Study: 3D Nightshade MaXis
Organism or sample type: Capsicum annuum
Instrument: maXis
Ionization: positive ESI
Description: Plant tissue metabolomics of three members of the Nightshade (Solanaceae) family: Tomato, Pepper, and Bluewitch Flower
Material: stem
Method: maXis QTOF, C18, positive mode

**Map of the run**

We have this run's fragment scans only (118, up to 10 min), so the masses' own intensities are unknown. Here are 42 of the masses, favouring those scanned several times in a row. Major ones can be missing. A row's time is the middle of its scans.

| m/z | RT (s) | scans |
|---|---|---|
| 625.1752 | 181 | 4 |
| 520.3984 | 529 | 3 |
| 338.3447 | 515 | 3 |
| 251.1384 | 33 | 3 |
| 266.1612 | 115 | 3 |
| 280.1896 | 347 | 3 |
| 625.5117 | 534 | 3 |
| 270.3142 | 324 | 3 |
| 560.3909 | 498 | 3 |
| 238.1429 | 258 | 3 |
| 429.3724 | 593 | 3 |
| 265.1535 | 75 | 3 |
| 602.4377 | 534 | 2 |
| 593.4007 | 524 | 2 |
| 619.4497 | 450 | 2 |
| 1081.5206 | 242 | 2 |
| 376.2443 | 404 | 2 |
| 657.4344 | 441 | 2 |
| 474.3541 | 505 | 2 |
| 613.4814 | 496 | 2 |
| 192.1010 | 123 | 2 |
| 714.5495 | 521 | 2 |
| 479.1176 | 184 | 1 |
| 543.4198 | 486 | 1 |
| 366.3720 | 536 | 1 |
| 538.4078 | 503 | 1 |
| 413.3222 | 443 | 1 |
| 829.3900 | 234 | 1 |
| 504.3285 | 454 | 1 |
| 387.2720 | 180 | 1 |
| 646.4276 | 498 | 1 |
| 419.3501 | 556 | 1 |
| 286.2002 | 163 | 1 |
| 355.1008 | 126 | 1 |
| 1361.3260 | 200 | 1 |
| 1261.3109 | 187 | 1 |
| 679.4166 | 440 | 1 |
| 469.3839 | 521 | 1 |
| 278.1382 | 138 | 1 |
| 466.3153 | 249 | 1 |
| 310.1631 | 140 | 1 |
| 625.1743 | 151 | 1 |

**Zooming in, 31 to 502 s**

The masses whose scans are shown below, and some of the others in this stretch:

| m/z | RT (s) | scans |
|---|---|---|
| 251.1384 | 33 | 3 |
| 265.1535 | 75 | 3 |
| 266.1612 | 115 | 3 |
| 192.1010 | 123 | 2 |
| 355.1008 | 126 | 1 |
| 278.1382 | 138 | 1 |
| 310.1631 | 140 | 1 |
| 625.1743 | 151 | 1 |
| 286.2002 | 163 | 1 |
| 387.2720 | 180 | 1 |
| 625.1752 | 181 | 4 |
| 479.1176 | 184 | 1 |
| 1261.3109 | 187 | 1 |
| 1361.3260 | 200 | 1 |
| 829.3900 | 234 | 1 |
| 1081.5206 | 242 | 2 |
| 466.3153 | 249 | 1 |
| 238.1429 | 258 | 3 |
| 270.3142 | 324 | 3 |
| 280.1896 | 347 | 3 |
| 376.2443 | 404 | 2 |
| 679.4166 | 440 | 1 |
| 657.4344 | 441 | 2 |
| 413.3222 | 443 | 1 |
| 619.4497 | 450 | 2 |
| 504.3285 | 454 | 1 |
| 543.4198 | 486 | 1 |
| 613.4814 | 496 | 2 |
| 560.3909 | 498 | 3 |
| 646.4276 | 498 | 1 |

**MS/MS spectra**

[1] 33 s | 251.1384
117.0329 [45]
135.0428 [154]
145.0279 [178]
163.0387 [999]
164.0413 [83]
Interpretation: [M+H]+ of C13H18N2O3, probably Caffeoyl putrescin, NCCCCNC(=O)C=Cc1ccc(O)c(O)c1. Confidence 0.88. Likely class: Cinnamic acids and derivatives.
Candidates for C13H18N2O3 [M+H]+, with the chance of each:
Caffeoyl putrescin, NCCCCNC(=O)C=Cc1ccc(O)c(O)c1, p=0.88
not listed, p=0.12
Peak assignments:
m/z 163.0387 C9H7O3+ caffeoyl acylium
m/z 135.0428 C8H7O2+ (piece *C=Cc1ccc(O)c(O)c1)
m/z 117.0329 C8H5O+

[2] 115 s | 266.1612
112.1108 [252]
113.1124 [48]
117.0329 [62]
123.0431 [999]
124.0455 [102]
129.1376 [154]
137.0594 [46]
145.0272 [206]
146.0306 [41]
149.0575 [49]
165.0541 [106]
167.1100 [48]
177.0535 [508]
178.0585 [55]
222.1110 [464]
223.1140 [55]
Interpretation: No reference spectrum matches. Tentative formulas, best first: C12H20N5O2+ 0.30. Small ions: 129.1376 C7H17N2+, 112.1108 C7H14N+.

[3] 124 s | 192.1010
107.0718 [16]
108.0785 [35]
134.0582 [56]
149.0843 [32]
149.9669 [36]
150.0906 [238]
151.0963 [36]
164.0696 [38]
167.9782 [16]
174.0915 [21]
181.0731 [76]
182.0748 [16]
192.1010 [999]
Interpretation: Composition C11H14NO2+; not identified further. This scan alone may not settle the call. Confidence 0.98.
Peak assignments:
m/z 192.1010 precursor
m/z 174.0915 C11H12NO+ (loss of H2O)
m/z 164.0696 C9H10NO2+ (loss of C2H4)
m/z 150.0906 C9H12NO+ (loss of C2H2O)

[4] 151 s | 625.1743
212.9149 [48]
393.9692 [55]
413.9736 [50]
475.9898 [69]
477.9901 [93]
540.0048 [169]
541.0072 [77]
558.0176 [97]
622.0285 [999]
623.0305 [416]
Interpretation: Composition C28H33O16+; not identified further. Some main peaks are unassigned, so the spectrum may be mixed.

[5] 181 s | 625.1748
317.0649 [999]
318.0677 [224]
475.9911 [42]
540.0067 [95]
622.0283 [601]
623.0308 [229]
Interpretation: Composition C28H33O16+; not identified further.

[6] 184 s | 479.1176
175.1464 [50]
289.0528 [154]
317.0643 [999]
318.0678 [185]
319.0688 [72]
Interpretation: Composition C22H23O12+; not identified further. Confidence 0.98. Likely class: Flavonoids. This scan alone may not settle the call.
Peak assignments:
m/z 317.0643 C16H13O7+

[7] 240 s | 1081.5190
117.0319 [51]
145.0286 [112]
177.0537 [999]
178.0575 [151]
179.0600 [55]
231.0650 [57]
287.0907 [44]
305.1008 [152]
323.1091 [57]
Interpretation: Tentative composition C54H81O22+. Another ion of the same compound would help confirm this. Confidence 0.62.
Peak assignments:
m/z 323.1091 C23H15O2+
m/z 305.1008 C16H17O6+
m/z 287.0907 C16H15O5+
m/z 231.0650 C13H11O4+
m/z 177.0537 C10H9O3+
m/z 145.0286 C9H5O2+

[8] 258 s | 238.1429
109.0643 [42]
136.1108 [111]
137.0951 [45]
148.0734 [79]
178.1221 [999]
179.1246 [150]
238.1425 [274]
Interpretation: Likely formula C13H19NO3 ([M+H]+, ion C13H20NO3+). Confidence 0.85.
Peak assignments:
m/z 238.1425 precursor
m/z 178.1221 C11H16NO+ (loss of C2H4O2)
m/z 137.0951 C9H13O+
m/z 136.1108 C9H14N+
m/z 109.0643 C7H9O+

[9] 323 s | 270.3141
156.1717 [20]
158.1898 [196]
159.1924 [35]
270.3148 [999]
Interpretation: [M]+ of C18H40N, probably Dimethyldioctylammonium, CCCCCCCC[N+](C)(C)CCCCCCCC. Confidence 0.83.
Candidates for C18H40N [M]+, with the chance of each:
Dimethyldioctylammonium, CCCCCCCC[N+](C)(C)CCCCCCCC, p=0.83
not listed, p=0.17
Peak assignments:
m/z 270.3148 precursor
m/z 158.1898 C10H24N+

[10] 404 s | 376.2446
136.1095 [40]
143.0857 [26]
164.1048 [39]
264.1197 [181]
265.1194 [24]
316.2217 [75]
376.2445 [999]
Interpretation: Likely formula C20H35NO4 ([M+Na]+, ion C20H35NNaO4+). Confidence 0.71.
Peak assignments:
m/z 376.2445 precursor
m/z 264.1197 C12H19NNaO4+
m/z 164.1048 C8H15NNaO+
m/z 143.0857 C11H11+
m/z 136.1095 C7H15NNa+

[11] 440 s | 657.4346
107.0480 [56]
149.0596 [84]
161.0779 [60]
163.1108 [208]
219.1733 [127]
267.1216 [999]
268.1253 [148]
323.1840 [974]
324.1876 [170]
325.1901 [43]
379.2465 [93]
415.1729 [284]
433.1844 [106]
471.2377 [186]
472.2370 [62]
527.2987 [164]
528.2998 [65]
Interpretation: Tentatively CC(C)(C)c1cc(CCC(=O)OCC(CO)(CO)COC(=O)CCc2cc(C(C)(C)C)c(O)c(C(C)(C)C)c2)cc(C(C)(C)C)c1O (C39H60O8, [M+H]+). Confidence 0.65.
Candidates for C39H60O8 [M+H]+, with the chance of each:
CC(C)(C)c1cc(CCC(=O)OCC(CO)(CO)COC(=O)CCc2cc(C(C)(C)C)c(O)c(C(C)(C)C)c2)cc(C(C)(C)C)c1O, p=0.65
CC(C)(C)c1cc(CCC(=O)OCC(C)(COC(=O)CCc2cc(C(C)(C)C)c(O)c(C(C)(C)C)c2)C(O)O)cc(C(C)(C)C)c1O, p=0.07
not listed, p=0.28
Peak assignments:
m/z 527.2987 C31H43O7+
m/z 471.2377 C27H35O7+
m/z 433.1844 C23H29O8+
m/z 415.1729 C23H27O7+
m/z 379.2465 C22H35O5+
m/z 323.1840 C18H27O5+
m/z 267.1216 C14H19O5+
m/z 219.1733 C15H23O+
m/z 163.1108 C11H15O+
m/z 149.0596 C9H9O2+
m/z 107.0480 C7H7O+

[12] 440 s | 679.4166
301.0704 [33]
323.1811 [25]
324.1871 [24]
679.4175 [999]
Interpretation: Comes out with scan 11, and together they fit one molecule, C39H60O8, as [M+H]+ there and [M+Na]+ here. The ion is then C39H60NaO8+.
Candidates for C39H60O8 [M+Na]+, with the chance of each:
CC(C)(C)c1cc(CCC(=O)OCC(CO)(CO)COC(=O)CCc2cc(C(C)(C)C)c(O)c(C(C)(C)C)c2)cc(C(C)(C)C)c1O, p=0.33
not listed, p=0.67

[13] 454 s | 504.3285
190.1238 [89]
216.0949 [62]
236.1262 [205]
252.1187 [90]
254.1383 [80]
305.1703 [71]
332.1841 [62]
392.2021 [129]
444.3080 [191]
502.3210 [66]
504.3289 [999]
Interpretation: Tentative composition C27H47NNaO6+. Confidence 0.61.
Peak assignments:
m/z 504.3289 precursor
m/z 444.3080 C25H43NNaO4+ (loss of C2H4O2)
m/z 392.2021 C19H31NNaO6+
m/z 332.1841 C17H27NNaO4+
m/z 305.1703 C16H26NaO4+
m/z 252.1187 C11H19NNaO4+
m/z 190.1238 C12H16NO+

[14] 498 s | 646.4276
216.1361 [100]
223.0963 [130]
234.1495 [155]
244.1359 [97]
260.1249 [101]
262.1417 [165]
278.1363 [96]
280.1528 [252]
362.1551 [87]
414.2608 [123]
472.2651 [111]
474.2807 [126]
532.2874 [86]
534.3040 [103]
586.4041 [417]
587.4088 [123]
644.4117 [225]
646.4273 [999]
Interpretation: Tentative composition C35H61NNaO8+. Confidence 0.69.
Peak assignments:
m/z 646.4273 precursor
m/z 586.4041 C33H57NNaO6+ (loss of C2H4O2)
m/z 534.3040 C27H45NNaO8+
m/z 532.2874 C27H43NNaO8+
m/z 474.2807 C25H41NNaO6+
m/z 472.2651 C25H39NNaO6+
m/z 414.2608 C23H37NNaO4+
m/z 362.1551 C17H25NNaO6+
m/z 260.1249 C13H19NNaO3+
m/z 234.1495 C14H20NO2+
m/z 223.0963 C12H15O4+
m/z 216.1361 C12H19NNaO+

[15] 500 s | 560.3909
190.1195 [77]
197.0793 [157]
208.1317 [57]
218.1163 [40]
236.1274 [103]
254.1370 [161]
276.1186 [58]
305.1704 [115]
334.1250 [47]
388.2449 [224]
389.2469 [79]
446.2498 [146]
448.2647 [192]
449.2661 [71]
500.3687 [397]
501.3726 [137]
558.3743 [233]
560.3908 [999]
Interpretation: Likely formula C31H55NO6 ([M+Na]+, ion C31H55NNaO6+). Confidence 0.83.
Peak assignments:
m/z 560.3908 precursor
m/z 500.3687 C29H51NNaO4+ (loss of C2H4O2)
m/z 448.2647 C23H39NNaO6+
m/z 446.2498 C23H37NNaO6+
m/z 388.2449 C21H35NNaO4+
m/z 334.1250 C15H21NNaO6+
m/z 305.1704 C16H26NaO4+
m/z 276.1186 C13H19NNaO4+
m/z 190.1195 C10H17NNaO+

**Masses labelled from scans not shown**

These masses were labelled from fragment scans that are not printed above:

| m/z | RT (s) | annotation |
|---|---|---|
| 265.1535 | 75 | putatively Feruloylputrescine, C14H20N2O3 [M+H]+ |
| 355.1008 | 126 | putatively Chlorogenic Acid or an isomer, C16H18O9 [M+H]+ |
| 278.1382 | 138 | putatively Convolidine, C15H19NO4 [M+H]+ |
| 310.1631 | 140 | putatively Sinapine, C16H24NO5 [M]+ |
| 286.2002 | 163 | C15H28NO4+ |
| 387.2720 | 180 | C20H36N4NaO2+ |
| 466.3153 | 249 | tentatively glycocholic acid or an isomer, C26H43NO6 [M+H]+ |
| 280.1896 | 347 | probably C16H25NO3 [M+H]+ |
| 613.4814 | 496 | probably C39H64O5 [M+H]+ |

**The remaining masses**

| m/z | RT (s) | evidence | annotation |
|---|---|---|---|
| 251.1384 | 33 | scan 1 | likely Caffeoyl putrescin, C13H18N2O3 [M+H]+ |
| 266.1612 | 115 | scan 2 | unassigned |
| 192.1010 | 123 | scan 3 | probably C11H14NO2+ |
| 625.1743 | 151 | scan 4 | probably C28H33O16+ (the spectrum may be mixed) |
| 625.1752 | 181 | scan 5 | probably C28H33O16+ |
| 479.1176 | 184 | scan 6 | probably C22H23O12+ |
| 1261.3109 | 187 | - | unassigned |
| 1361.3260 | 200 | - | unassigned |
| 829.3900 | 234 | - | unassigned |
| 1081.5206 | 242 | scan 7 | tentatively C54H81O22+ |
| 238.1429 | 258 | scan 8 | probably C13H19NO3 [M+H]+ |
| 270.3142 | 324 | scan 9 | likely Dimethyldioctylammonium, C18H40N [M]+, usually a lab contaminant |
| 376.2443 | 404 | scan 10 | probably C20H35NO4 [M+Na]+ |
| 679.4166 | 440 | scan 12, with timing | probably [M+Na]+ of the molecule that gives 657.4344 (C39H60O8), usually a lab contaminant |
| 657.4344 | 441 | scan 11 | tentatively CC(C)(C)c1cc(CCC(=O)OCC(CO)(CO)COC(=O)CCc2cc(C(C)(C)C)c(O)c(C(C)(C)C)c2)cc(C(C)(C)C)c1O, C39H60O8 [M+H]+, usually a lab contaminant |
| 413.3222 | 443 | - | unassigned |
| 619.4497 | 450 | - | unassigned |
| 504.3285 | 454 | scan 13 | tentatively C27H47NNaO6+ |
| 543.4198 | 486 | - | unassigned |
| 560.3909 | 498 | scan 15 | probably C31H55NO6 [M+Na]+ |
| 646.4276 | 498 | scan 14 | tentatively C35H61NNaO8+ |

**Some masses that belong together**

- At 441 s, 2 masses probably come from one molecule, tentatively CC(C)(C)c1cc(CCC(=O)OCC(CO)(CO)COC(=O)CCc2cc(C(C)(C)C)c(O)c(C(C)(C)C)c2)cc(C(C)(C)C)c1O (C39H60O8), usually a lab contaminant: 657.4344 [M+H]+ and 679.4166 [M+Na]+.